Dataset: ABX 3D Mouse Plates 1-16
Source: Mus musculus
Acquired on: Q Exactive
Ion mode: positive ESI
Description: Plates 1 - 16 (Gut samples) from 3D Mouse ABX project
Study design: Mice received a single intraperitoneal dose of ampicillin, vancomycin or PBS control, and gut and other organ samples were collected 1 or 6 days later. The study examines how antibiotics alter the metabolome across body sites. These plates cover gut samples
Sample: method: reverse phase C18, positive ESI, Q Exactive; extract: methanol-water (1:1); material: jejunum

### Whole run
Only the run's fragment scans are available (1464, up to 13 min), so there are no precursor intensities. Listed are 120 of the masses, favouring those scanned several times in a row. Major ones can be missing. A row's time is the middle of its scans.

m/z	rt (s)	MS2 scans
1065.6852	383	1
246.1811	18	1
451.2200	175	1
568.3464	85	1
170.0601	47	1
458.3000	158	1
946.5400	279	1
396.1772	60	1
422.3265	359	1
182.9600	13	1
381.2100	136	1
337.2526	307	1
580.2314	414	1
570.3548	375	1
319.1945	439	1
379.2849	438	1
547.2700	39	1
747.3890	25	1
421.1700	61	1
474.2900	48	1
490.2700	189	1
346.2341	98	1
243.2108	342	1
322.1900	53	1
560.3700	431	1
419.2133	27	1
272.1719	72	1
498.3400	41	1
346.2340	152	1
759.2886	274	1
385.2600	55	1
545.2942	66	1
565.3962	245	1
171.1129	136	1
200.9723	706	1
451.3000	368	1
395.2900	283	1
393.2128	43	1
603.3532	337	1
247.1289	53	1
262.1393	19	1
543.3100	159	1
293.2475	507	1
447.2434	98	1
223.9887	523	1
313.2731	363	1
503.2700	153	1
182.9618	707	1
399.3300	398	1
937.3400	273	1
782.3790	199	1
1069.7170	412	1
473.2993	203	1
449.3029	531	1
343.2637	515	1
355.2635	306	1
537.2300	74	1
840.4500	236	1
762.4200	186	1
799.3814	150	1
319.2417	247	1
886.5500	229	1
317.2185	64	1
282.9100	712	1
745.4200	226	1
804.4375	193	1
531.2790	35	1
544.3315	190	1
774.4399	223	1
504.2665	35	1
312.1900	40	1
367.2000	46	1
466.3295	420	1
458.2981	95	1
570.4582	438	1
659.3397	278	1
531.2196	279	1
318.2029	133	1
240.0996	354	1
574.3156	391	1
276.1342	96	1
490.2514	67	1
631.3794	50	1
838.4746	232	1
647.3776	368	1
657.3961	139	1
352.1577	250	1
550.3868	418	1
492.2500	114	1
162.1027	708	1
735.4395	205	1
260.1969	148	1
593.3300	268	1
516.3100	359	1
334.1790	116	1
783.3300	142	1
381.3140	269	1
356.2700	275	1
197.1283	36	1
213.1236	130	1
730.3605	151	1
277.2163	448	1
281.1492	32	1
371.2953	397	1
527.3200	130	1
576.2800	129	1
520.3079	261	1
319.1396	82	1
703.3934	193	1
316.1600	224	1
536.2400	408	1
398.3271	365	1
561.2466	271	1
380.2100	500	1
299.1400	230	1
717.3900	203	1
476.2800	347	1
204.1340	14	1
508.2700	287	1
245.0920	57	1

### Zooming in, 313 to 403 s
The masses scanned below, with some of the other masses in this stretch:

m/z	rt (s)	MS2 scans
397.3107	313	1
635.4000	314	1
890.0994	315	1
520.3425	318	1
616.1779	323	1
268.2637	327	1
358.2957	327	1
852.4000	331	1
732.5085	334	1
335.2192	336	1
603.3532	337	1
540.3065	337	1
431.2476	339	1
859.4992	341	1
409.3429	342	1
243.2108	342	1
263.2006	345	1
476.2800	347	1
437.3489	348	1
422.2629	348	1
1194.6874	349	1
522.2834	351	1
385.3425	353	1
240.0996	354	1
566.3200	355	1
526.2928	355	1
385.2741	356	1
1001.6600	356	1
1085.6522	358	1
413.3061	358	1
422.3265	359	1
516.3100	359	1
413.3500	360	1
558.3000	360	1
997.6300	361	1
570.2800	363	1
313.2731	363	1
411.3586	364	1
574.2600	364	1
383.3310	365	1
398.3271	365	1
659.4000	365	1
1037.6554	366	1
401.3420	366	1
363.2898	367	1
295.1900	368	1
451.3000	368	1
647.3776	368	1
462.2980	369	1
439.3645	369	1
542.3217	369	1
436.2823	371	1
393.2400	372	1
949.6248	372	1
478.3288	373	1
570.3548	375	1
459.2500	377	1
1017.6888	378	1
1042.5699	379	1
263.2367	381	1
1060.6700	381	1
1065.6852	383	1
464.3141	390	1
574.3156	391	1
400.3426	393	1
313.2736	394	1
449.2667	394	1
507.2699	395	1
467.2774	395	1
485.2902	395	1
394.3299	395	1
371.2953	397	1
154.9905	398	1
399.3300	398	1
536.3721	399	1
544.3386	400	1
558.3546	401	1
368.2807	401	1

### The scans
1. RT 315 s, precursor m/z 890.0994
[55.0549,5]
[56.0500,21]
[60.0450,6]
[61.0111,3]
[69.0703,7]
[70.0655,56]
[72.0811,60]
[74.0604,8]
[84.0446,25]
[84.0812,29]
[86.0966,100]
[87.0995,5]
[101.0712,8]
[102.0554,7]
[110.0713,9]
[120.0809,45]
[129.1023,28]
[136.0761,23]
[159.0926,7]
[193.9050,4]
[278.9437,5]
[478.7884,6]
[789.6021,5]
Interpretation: Small ions: 136.0761 C8H10NO+, 120.0809 C8H10N+, 110.0713 C5H8N3+, 102.0554 C4H8NO2+, 101.0712 C4H9N2O+, 86.0966 C5H12N+, 84.0812 C5H10N+, 84.0446 C4H6NO+, 74.0604 C3H8NO+, 72.0811 C4H10N+, 70.0655 C4H8N+, 69.0703 C5H9+, 60.0450 C2H6NO+, 56.0500 C3H6N+, 55.0549 C4H7+. No formula scored well. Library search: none.

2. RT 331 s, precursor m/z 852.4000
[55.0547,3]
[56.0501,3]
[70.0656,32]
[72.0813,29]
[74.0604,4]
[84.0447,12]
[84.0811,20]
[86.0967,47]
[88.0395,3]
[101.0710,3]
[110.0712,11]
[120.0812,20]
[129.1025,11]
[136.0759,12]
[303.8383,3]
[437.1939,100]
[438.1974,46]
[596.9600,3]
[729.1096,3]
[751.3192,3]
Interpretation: Small ions: 136.0759 C8H10NO+, 120.0812 C8H10N+, 110.0712 C5H8N3+, 86.0967 C5H12N+, 84.0811 C5H10N+, 84.0447 C4H6NO+, 72.0813 C4H10N+, 70.0656 C4H8N+. No formula scored well. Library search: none.

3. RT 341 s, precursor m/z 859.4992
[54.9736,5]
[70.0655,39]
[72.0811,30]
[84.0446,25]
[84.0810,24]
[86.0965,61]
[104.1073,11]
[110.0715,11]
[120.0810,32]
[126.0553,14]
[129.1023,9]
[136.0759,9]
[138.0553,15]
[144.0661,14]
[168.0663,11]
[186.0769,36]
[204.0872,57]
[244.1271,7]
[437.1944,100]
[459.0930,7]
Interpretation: Small ions: 168.0663 C8H10NO3+, 144.0661 C6H10NO3+, 138.0553 C7H8NO2+, 136.0759 C8H10NO+, 126.0553 C6H8NO2+, 120.0810 C8H10N+, 110.0715 C5H8N3+, 104.1073 C5H14NO+, 86.0965 C5H12N+, 84.0810 C5H10N+, 84.0446 C4H6NO+, 72.0811 C4H10N+, 70.0655 C4H8N+. No formula scored well. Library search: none.

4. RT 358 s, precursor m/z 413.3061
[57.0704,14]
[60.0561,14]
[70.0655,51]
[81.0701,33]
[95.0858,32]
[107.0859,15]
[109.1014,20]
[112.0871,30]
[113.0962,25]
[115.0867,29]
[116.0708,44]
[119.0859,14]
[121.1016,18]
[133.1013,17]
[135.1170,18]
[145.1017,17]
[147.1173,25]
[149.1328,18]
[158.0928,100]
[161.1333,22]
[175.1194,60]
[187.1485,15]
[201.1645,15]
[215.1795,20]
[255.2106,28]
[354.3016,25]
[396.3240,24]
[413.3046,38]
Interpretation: Small ions: 161.1333 C12H17+, 158.0928 C6H12N3O2+, 149.1328 C11H17+, 147.1173 C11H15+, 145.1017 C11H13+, 135.1170 C10H15+, 133.1013 C10H13+, 121.1016 C9H13+, 119.0859 C9H11+, 116.0708 C5H10NO2+, 115.0867 C5H11N2O+, 113.0962 C7H13O+, 112.0871 C5H10N3+, 109.1014 C8H13+, 107.0859 C8H11+, 95.0858 C7H11+, 81.0701 C6H9+, 70.0655 C4H8N+, 57.0704 C4H9+. No formula scored well. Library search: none.

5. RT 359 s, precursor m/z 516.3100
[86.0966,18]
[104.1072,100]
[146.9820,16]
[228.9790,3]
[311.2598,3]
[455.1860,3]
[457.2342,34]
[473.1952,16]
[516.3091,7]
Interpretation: Small ions: 104.1072 C5H14NO+, 86.0966 C5H12N+. No formula scored well. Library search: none.

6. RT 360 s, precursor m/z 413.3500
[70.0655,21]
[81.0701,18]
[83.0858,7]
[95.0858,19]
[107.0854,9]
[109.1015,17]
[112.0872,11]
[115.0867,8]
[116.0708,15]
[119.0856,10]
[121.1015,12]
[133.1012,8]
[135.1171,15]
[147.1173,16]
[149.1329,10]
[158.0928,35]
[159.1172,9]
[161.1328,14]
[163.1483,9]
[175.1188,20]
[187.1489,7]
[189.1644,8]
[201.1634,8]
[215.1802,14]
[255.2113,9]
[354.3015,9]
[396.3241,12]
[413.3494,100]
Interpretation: [M+H]+ of C22H44N4O3; probably C16:0 N-Acyl Arginine, CCCCCCCCCCCCCCCC(=O)NC(CCCN=C(N)N)C(=O)O or a near isomer. Class: Carboxylic acids and derivatives.
Candidates for C22H44N4O3 [M+H]+, with the chance of each:
- C16:0 N-Acyl Arginine, CCCCCCCCCCCCCCCC(=O)NC(CCCN=C(N)N)C(=O)O, p=0.35
- other, p=0.65
Assigned peaks:
- 70.0655 = C4H8N+
- 81.0701 = C6H9+
- 83.0858 = C6H11+
- 95.0858 = C7H11+
- 107.0854 = C8H11+
- 109.1015 = C8H13+
- 112.0872 = C5H10N3+
- 115.0867 = C5H11N2O+
- 116.0708 = C5H10NO2+
- 119.0856 = C9H11+
- 121.1015 = C9H13+
- 133.1012 = C10H13+
- 135.1171 = C10H15+
- 147.1173 = C11H15+
- 149.1329 = C11H17+
- 158.0928 = C6H12N3O2+
- 159.1172 = C12H15+
- 161.1328 = C12H17+
- 163.1483 = C12H19+
- 175.1188 = C6H15N4O2+
- 187.1489 = C14H19+
- 189.1644 = C14H21+
- 201.1634 = C15H21+
- 215.1802 = C16H23+
- 255.2113 = C19H27+
- 354.3015 = C21H40NO3+ (CH5N3 lost)
- 396.3241 = C22H42N3O3+ (NH3 lost)
- 413.3494 = C22H45N4O3+ precursor

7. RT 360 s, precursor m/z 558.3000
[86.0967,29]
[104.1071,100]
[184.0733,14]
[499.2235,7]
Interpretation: Small ions: 104.1071 C5H14NO+, 86.0967 C5H12N+. No formula scored well. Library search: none.

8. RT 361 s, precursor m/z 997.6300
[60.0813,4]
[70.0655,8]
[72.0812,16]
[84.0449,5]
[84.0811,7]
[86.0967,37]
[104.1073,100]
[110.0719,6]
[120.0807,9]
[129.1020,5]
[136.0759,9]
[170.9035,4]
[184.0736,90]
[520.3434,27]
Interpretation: Small ions: 136.0759 C8H10NO+, 120.0807 C8H10N+, 104.1073 C5H14NO+, 86.0967 C5H12N+, 84.0811 C5H10N+, 72.0812 C4H10N+, 70.0655 C4H8N+. No formula scored well. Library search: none.

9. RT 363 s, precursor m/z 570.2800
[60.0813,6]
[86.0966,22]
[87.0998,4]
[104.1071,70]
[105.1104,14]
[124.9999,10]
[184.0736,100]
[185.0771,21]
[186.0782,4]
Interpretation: Tentatively the lipid LPS 22:6 (C28H44NO9P, [M+H]+).
Assigned peaks:
- 60.0813 = C3H10N+
- 86.0966 = C5H12N+
- 104.1071 = C5H14NO+
- 124.9999 = C2H6O4P+
- 184.0736 = C5H15NO4P+

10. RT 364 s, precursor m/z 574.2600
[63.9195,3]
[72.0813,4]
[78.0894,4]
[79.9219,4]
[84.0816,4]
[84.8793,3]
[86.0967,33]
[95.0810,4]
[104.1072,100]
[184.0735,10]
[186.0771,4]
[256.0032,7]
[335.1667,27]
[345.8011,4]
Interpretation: Small ions: 104.1072 C5H14NO+, 86.0967 C5H12N+. Tentative formulas, best first: C37H36NO5+, score 0.45; C32H41NNaO5S+, score 0.10. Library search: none.

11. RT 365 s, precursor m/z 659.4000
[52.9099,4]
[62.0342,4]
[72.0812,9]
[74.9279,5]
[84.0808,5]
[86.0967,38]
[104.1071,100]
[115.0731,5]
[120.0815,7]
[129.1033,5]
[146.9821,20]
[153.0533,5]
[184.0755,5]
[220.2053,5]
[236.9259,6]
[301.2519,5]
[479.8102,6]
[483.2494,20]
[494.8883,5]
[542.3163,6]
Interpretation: Small ions: 120.0815 C8H10N+, 104.1071 C5H14NO+, 86.0967 C5H12N+, 84.0808 C5H10N+, 72.0812 C4H10N+. No formula scored well. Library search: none.

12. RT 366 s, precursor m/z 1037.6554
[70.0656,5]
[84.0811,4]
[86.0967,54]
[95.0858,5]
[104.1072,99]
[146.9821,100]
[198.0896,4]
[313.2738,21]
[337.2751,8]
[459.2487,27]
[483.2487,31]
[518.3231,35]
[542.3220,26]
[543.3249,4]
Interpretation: Tentatively the lipid LPC 17:1 or its isomer PC O-17:1 (C25H50NO7P, [2M+Na]+). This ion alone may not settle the call.
Assigned peaks:
- 70.0656 = C4H8N+
- 86.0967 = C5H12N+
- 95.0858 = C7H11+
- 104.1072 = C5H14NO+
- 146.9821 = C2H5NaO4P+

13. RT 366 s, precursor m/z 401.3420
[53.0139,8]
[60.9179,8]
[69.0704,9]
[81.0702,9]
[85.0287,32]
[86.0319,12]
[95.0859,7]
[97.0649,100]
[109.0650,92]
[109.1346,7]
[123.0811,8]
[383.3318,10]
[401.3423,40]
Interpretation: Likely formula C27H44O2 ([M+H]+, ion C27H45O2+). Class: Steroids and steroid derivatives.
Candidates for C27H44O2 [M+H]+, with the chance of each:
- CC(C)CC(O)CC(C)C1CCC2C3CCC4=CC(=O)CCC4(C)C3CCC12C, p=0.26
- 3-oxocholest-4-en-26-ol, CC(CO)CCCC(C)C1CCC2C3CCC4=CC(=O)CCC4(C)C3CCC12C, p=0.08
- 25-Hydroxycholest-4-en-3-one, CC(CCCC(C)(C)O)C1CCC2C3CCC4=CC(=O)CCC4(C)C3CCC12C, p=0.06
- CC(C)CCC(O)C(C)C1CCC2C3CCC4=CC(=O)CCC4(C)C3CCC12C, p=0.05
- CC(C)C(O)CCC(C)C1CCC2C3CCC4=CC(=O)CCC4(C)C3CCC12C (in silico), p=0.03
- other, p=0.52
Assigned peaks:
- 69.0704 = C5H9+
- 81.0702 = C6H9+
- 85.0287 = C4H5O2+
- 95.0859 = C7H11+
- 97.0649 = C6H9O+
- 109.0650 = C7H9O+
- 123.0811 = C8H11O+
- 383.3318 = C27H43O+ (H2O lost)
- 401.3423 = C27H45O2+ precursor

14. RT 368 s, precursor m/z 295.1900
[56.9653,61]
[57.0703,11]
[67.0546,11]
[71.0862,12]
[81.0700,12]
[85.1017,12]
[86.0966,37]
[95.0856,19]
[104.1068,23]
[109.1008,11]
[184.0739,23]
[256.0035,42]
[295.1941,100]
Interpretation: Small ions: 109.1008 C8H13+, 104.1068 C5H14NO+, 95.0856 C7H11+, 86.0966 C5H12N+, 85.1017 C6H13+, 81.0700 C6H9+, 71.0862 C5H11+, 67.0546 C5H7+, 57.0703 C4H9+. No formula scored well. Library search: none.

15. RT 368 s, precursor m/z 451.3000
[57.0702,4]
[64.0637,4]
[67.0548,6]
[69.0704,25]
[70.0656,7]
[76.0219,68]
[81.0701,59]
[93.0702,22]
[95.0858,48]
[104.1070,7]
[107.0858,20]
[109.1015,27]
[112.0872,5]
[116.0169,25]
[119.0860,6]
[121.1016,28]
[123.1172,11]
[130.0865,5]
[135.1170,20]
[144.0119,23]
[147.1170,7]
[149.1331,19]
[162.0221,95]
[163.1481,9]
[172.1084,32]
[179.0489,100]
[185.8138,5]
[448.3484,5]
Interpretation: Likely formula C25H42N2O3S ([M+H]+, ion C25H43N2O3S+). Class: Carboxylic acids and derivatives.
Candidates for C25H42N2O3S [M+H]+, with the chance of each:
- S-[(2E,6E,10E)-geranylgeranyl]-cysteinylglycine, CC(C)=CCCC(C)=CCCC(C)=CCCC(C)=CCSCC(N)C(=O)NCC(=O)O, p=0.47
- other, p=0.53
Assigned peaks:
- 57.0702 = C4H9+
- 67.0548 = C5H7+
- 69.0704 = C5H9+
- 70.0656 = C4H8N+
- 76.0219 = C2H6NS+
- 81.0701 = C6H9+
- 93.0702 = C7H9+
- 95.0858 = C7H11+
- 104.1070 = C5H14NO+
- 107.0858 = C8H11+
- 109.1015 = C8H13+
- 116.0169 = C4H6NOS+
- 119.0860 = C9H11+
- 121.1016 = C9H13+
- 123.1172 = C9H15+
- 130.0865 = C6H12NO2+
- 135.1170 = C10H15+
- 144.0119 = C5H6NO2S+
- 147.1170 = C11H15+
- 149.1331 = C11H17+
- 162.0221 = C5H8NO3S+
- 163.1481 = C12H19+

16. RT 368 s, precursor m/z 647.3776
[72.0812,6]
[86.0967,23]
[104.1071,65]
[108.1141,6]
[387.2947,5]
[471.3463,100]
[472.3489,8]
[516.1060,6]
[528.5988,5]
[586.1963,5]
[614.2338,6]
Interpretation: Neutral losses: C6H8O6 to 471.3463. Small ions: 104.1071 C5H14NO+, 86.0967 C5H12N+, 72.0812 C4H10N+. No formula scored well. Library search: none.

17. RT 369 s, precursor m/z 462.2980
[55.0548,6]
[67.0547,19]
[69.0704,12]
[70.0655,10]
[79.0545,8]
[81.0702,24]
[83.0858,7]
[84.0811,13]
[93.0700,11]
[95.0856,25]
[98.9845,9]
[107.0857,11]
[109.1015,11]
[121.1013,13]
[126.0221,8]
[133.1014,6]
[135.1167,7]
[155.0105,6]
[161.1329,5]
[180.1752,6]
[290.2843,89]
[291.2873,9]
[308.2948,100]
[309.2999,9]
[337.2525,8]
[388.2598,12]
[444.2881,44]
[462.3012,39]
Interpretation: Probably LPE O-18:3, C23H44NO6P, as [M+H]+.
Assigned peaks:
- 55.0548 = C4H7+
- 67.0547 = C5H7+
- 69.0704 = C5H9+
- 70.0655 = C4H8N+
- 79.0545 = C6H7+
- 81.0702 = C6H9+
- 83.0858 = C6H11+
- 84.0811 = C5H10N+
- 93.0700 = C7H9+
- 95.0856 = C7H11+
- 98.9845 = H4O4P+
- 107.0857 = C8H11+
- 109.1015 = C8H13+
- 121.1013 = C9H13+
- 133.1014 = C10H13+
- 135.1167 = C10H15+
- 155.0105 = C3H8O5P+
- 161.1329 = C12H17+
- 180.1752 = C12H22N+
- 290.2843 = C20H36N+ (C3H9O6P lost)
- 308.2948 = C20H38NO+ (C3H7O5P lost)
- 388.2598 = C20H39NO4P+ (C3H6O2 lost)
- 444.2881 = C23H43NO5P+ (H2O lost)
- 462.3012 = C23H45NO6P+ precursor

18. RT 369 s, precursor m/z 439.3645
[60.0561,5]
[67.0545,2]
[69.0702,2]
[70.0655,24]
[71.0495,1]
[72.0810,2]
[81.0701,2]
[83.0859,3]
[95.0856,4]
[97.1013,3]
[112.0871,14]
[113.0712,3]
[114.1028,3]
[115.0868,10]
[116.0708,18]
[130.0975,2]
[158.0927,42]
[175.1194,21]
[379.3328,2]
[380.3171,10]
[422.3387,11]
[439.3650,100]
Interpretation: Tentatively the lipid FA 18:1 amide of arginine (C24H46N4O3, [M+H]+).
Assigned peaks:
- 67.0545 = C5H7+
- 69.0702 = C5H9+
- 70.0655 = C4H8N+
- 72.0810 = C4H10N+
- 81.0701 = C6H9+
- 83.0859 = C6H11+
- 95.0856 = C7H11+
- 97.1013 = C7H13+
- 112.0871 = C5H10N3+
- 113.0712 = C5H9N2O+
- 114.1028 = C5H12N3+
- 115.0868 = C5H11N2O+
- 116.0708 = C5H10NO2+
- 130.0975 = C5H12N3O+
- 158.0927 = C6H12N3O2+
- 175.1194 = C6H15N4O2+
- 379.3328 = C23H43N2O2+ (CH4N2O lost)
- 380.3171 = C23H42NO3+ (CH5N3 lost)
- 422.3387 = C24H44N3O3+ (NH3 lost)
- 439.3650 = C24H47N4O3+ precursor

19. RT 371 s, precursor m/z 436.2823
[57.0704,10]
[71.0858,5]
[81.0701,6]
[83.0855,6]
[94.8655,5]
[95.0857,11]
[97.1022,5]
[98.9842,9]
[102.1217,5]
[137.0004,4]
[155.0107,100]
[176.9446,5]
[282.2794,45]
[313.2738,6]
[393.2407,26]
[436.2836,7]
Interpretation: Probably LPE 16:0, C21H44NO7P, as [M+H-H2O]+.
Assigned peaks:
- 57.0704 = C4H9+
- 71.0858 = C5H11+
- 81.0701 = C6H9+
- 83.0855 = C6H11+
- 95.0857 = C7H11+
- 97.1022 = C7H13+
- 98.9842 = H4O4P+
- 137.0004 = C3H6O4P+
- 155.0107 = C3H8O5P+
- 282.2794 = C18H36NO+ (C3H7O5P lost)
- 313.2738 = C19H37O3+ (C2H6NO3P lost)
- 393.2407 = C19H38O6P+ (C2H5N lost)
- 436.2836 = C21H43NO6P+ precursor

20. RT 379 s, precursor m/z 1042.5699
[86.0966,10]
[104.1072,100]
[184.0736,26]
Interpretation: Small ions: 104.1072 C5H14NO+, 86.0966 C5H12N+. No formula scored well. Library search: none.

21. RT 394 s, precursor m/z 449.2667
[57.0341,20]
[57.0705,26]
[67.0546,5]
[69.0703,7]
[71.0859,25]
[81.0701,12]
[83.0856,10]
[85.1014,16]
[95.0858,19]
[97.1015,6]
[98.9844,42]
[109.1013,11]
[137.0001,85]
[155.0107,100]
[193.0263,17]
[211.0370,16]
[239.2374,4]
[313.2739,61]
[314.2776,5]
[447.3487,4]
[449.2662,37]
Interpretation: Likely formula C22H41O7P ([M+H]+, ion C22H42O7P+). This ion alone may not settle the call.
Assigned peaks:
- 57.0341 = C3H5O+
- 57.0705 = C4H9+
- 67.0546 = C5H7+
- 69.0703 = C5H9+
- 71.0859 = C5H11+
- 81.0701 = C6H9+
- 83.0856 = C6H11+
- 85.1014 = C6H13+
- 95.0858 = C7H11+
- 97.1015 = C7H13+
- 98.9844 = H4O4P+
- 109.1013 = C8H13+
- 137.0001 = C3H6O4P+
- 155.0107 = C3H8O5P+
- 193.0263 = C6H10O5P+
- 211.0370 = C6H12O6P+
- 313.2739 = C19H37O3+ (C3H5O4P lost)
- 449.2662 = C22H42O7P+ precursor

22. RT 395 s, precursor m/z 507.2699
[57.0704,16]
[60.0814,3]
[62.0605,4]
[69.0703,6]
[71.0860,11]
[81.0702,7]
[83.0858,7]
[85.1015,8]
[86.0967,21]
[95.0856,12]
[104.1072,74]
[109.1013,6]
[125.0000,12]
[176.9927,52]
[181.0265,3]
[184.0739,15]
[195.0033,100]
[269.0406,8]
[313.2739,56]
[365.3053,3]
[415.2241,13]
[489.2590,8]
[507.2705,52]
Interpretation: Small ions: 109.1013 C8H13+, 104.1072 C5H14NO+, 95.0856 C7H11+, 86.0967 C5H12N+, 85.1015 C6H13+, 83.0858 C6H11+, 81.0702 C6H9+, 71.0860 C5H11+, 69.0703 C5H9+, 57.0704 C4H9+. No formula scored well. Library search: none.

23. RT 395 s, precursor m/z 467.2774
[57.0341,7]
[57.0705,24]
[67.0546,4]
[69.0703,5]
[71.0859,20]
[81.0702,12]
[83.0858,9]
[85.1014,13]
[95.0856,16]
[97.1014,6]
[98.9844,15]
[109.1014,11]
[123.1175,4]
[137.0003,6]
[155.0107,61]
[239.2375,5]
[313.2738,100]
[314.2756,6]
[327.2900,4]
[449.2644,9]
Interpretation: Tentative composition C22H44O8P+. Class: Glycerophospholipids.
Assigned peaks:
- 57.0341 = C3H5O+
- 57.0705 = C4H9+
- 67.0546 = C5H7+
- 69.0703 = C5H9+
- 71.0859 = C5H11+
- 81.0702 = C6H9+
- 83.0858 = C6H11+
- 85.1014 = C6H13+
- 95.0856 = C7H11+
- 97.1014 = C7H13+
- 98.9844 = H4O4P+
- 109.1014 = C8H13+
- 137.0003 = C3H6O4P+
- 155.0107 = C3H8O5P+
- 239.2375 = C16H31O+
- 313.2738 = C19H37O3+ (C3H7O5P lost)

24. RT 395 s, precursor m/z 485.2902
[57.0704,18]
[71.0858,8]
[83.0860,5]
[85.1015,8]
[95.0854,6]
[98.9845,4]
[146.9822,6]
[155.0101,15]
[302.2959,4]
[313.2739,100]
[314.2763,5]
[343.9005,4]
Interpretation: Tentatively the lipid LPG 16:0 (C22H45O9P, [M+H]+).
Assigned peaks:
- 57.0704 = C4H9+
- 71.0858 = C5H11+
- 83.0860 = C6H11+
- 85.1015 = C6H13+
- 95.0854 = C7H11+
- 98.9845 = H4O4P+
- 155.0101 = C3H8O5P+
- 313.2739 = C19H37O3+ (C3H9O6P lost)

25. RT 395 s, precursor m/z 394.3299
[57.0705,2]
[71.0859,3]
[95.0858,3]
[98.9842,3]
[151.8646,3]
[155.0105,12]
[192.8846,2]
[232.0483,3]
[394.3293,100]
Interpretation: Small ions: 95.0858 C7H11+, 71.0859 C5H11+, 57.0705 C4H9+. No formula scored well. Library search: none.

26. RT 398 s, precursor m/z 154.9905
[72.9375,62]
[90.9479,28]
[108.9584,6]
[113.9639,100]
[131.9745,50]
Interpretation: Reads as inorganic or metal-containing ion.

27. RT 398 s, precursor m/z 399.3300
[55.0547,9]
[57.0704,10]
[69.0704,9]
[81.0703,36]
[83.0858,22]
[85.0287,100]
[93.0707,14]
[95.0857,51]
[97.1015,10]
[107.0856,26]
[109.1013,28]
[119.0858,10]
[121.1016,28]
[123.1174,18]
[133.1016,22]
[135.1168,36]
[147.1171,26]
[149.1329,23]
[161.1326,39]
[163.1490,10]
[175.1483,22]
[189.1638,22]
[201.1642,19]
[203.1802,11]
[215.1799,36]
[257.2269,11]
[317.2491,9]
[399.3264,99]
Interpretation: Small ions: 163.1490 C12H19+, 161.1326 C12H17+, 149.1329 C11H17+, 147.1171 C11H15+, 135.1168 C10H15+, 133.1016 C10H13+, 123.1174 C9H15+, 121.1016 C9H13+, 119.0858 C9H11+, 109.1013 C8H13+, 107.0856 C8H11+, 97.1015 C7H13+, 95.0857 C7H11+, 93.0707 C7H9+, 85.0287 C4H5O2+, 83.0858 C6H11+, 81.0703 C6H9+, 69.0704 C5H9+, 57.0704 C4H9+, 55.0547 C4H7+. Tentative formulas, best first: C24H47O2S+, score 0.17. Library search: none.

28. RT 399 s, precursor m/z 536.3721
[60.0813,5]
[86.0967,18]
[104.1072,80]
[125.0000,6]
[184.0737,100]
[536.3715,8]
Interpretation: [M+H]+ of LPC 19:1, C27H54NO7P (rule-based lipid annotation).
Assigned peaks:
- 60.0813 = C3H10N+
- 86.0967 = C5H12N+
- 104.1072 = C5H14NO+
- 125.0000 = C2H6O4P+
- 184.0737 = C5H15NO4P+
- 536.3715 = C27H55NO7P+ precursor

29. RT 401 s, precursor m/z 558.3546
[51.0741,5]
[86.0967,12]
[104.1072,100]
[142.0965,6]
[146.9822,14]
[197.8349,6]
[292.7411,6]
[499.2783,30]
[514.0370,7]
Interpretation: Appears at about the same time as scan 28, and the two masses fit one molecule, C27H54NO7P, as [M+H]+ there and [M+Na]+ here. Tentatively the lipid LPC 19:1 (C27H54NO7P, [M+Na]+).
Assigned peaks:
- 86.0967 = C5H12N+
- 104.1072 = C5H14NO+
- 146.9822 = C2H5NaO4P+
- 499.2783 = C24H45NaO7P+ (C3H9N lost)

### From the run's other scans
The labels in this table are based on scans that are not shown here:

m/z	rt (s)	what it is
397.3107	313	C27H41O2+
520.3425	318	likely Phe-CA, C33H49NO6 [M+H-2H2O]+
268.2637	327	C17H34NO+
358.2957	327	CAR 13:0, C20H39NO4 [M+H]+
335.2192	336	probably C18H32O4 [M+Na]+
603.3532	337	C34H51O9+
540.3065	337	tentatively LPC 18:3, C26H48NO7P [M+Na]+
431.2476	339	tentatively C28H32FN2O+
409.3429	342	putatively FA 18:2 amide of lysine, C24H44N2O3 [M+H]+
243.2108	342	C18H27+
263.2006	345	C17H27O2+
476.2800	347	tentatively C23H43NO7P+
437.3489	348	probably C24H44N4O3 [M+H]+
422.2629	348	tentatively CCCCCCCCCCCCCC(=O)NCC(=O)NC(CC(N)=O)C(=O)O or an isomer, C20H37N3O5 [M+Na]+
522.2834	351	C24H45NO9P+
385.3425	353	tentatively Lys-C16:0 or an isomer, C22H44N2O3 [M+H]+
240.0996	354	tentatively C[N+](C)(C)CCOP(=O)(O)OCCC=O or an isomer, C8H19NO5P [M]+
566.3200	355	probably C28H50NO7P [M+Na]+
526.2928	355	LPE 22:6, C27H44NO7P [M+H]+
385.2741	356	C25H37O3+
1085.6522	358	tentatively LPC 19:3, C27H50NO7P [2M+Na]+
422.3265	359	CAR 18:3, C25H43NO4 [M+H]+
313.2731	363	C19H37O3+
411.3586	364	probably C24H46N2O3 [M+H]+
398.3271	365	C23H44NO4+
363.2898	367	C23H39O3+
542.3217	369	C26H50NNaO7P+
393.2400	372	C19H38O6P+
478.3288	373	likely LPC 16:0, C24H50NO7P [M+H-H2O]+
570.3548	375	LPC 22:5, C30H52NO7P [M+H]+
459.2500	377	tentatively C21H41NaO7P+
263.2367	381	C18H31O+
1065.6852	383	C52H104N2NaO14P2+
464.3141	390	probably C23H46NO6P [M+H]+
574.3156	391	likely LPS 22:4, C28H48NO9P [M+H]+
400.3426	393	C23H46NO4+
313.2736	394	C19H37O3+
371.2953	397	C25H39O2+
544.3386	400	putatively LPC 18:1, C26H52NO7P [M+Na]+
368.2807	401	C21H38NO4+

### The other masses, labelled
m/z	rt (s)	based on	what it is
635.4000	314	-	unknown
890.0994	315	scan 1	unknown
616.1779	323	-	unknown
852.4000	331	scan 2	unknown
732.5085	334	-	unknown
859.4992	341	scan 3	unknown
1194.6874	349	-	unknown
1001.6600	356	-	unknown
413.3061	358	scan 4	unknown
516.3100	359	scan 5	unknown
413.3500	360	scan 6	likely C16:0 N-Acyl Arginine or an isomer, C22H44N4O3 [M+H]+
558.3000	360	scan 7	unknown
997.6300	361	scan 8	unknown
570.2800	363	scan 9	tentatively LPS 22:6, C28H44NO9P [M+H]+
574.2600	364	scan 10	unknown
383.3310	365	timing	probably [M+H-H2O]+ of the molecule that gives 401.3420 (C27H44O2)
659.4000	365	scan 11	unknown
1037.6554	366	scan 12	tentatively LPC 17:1 or its isomer PC O-17:1, C25H50NO7P [2M+Na]+
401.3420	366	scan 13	probably C27H44O2 [M+H]+
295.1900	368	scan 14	unknown
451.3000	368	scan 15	probably C25H42N2O3S [M+H]+
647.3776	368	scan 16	unknown
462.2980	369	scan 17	likely LPE O-18:3, C23H44NO6P [M+H]+
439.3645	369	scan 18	tentatively FA 18:1 amide of arginine, C24H46N4O3 [M+H]+
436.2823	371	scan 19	likely LPE 16:0, C21H44NO7P [M+H-H2O]+
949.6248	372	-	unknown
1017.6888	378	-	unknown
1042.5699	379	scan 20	unknown
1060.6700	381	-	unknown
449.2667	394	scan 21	probably C22H41O7P [M+H]+
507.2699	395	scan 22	unknown
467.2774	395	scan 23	tentatively C22H44O8P+
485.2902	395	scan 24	tentatively LPG 16:0, C22H45O9P [M+H]+
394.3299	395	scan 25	unknown
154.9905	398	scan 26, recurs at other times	probably an inorganic or metal-containing ion (perhaps background, or a peak's tail)
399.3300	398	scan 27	unknown
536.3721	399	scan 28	LPC 19:1, C27H54NO7P [M+H]+
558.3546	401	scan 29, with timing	probably [M+Na]+ of the molecule that gives 536.3721 (LPC 19:1)

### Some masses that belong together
- At 366 s, 2 masses probably come from one molecule, C27H44O2: 401.3420 [M+H]+ and 383.3310 [M+H-H2O]+.
- At 399 s, 2 masses probably come from one molecule, LPC 19:1 (C27H54NO7P): 536.3721 [M+H]+ and 558.3546 [M+Na]+.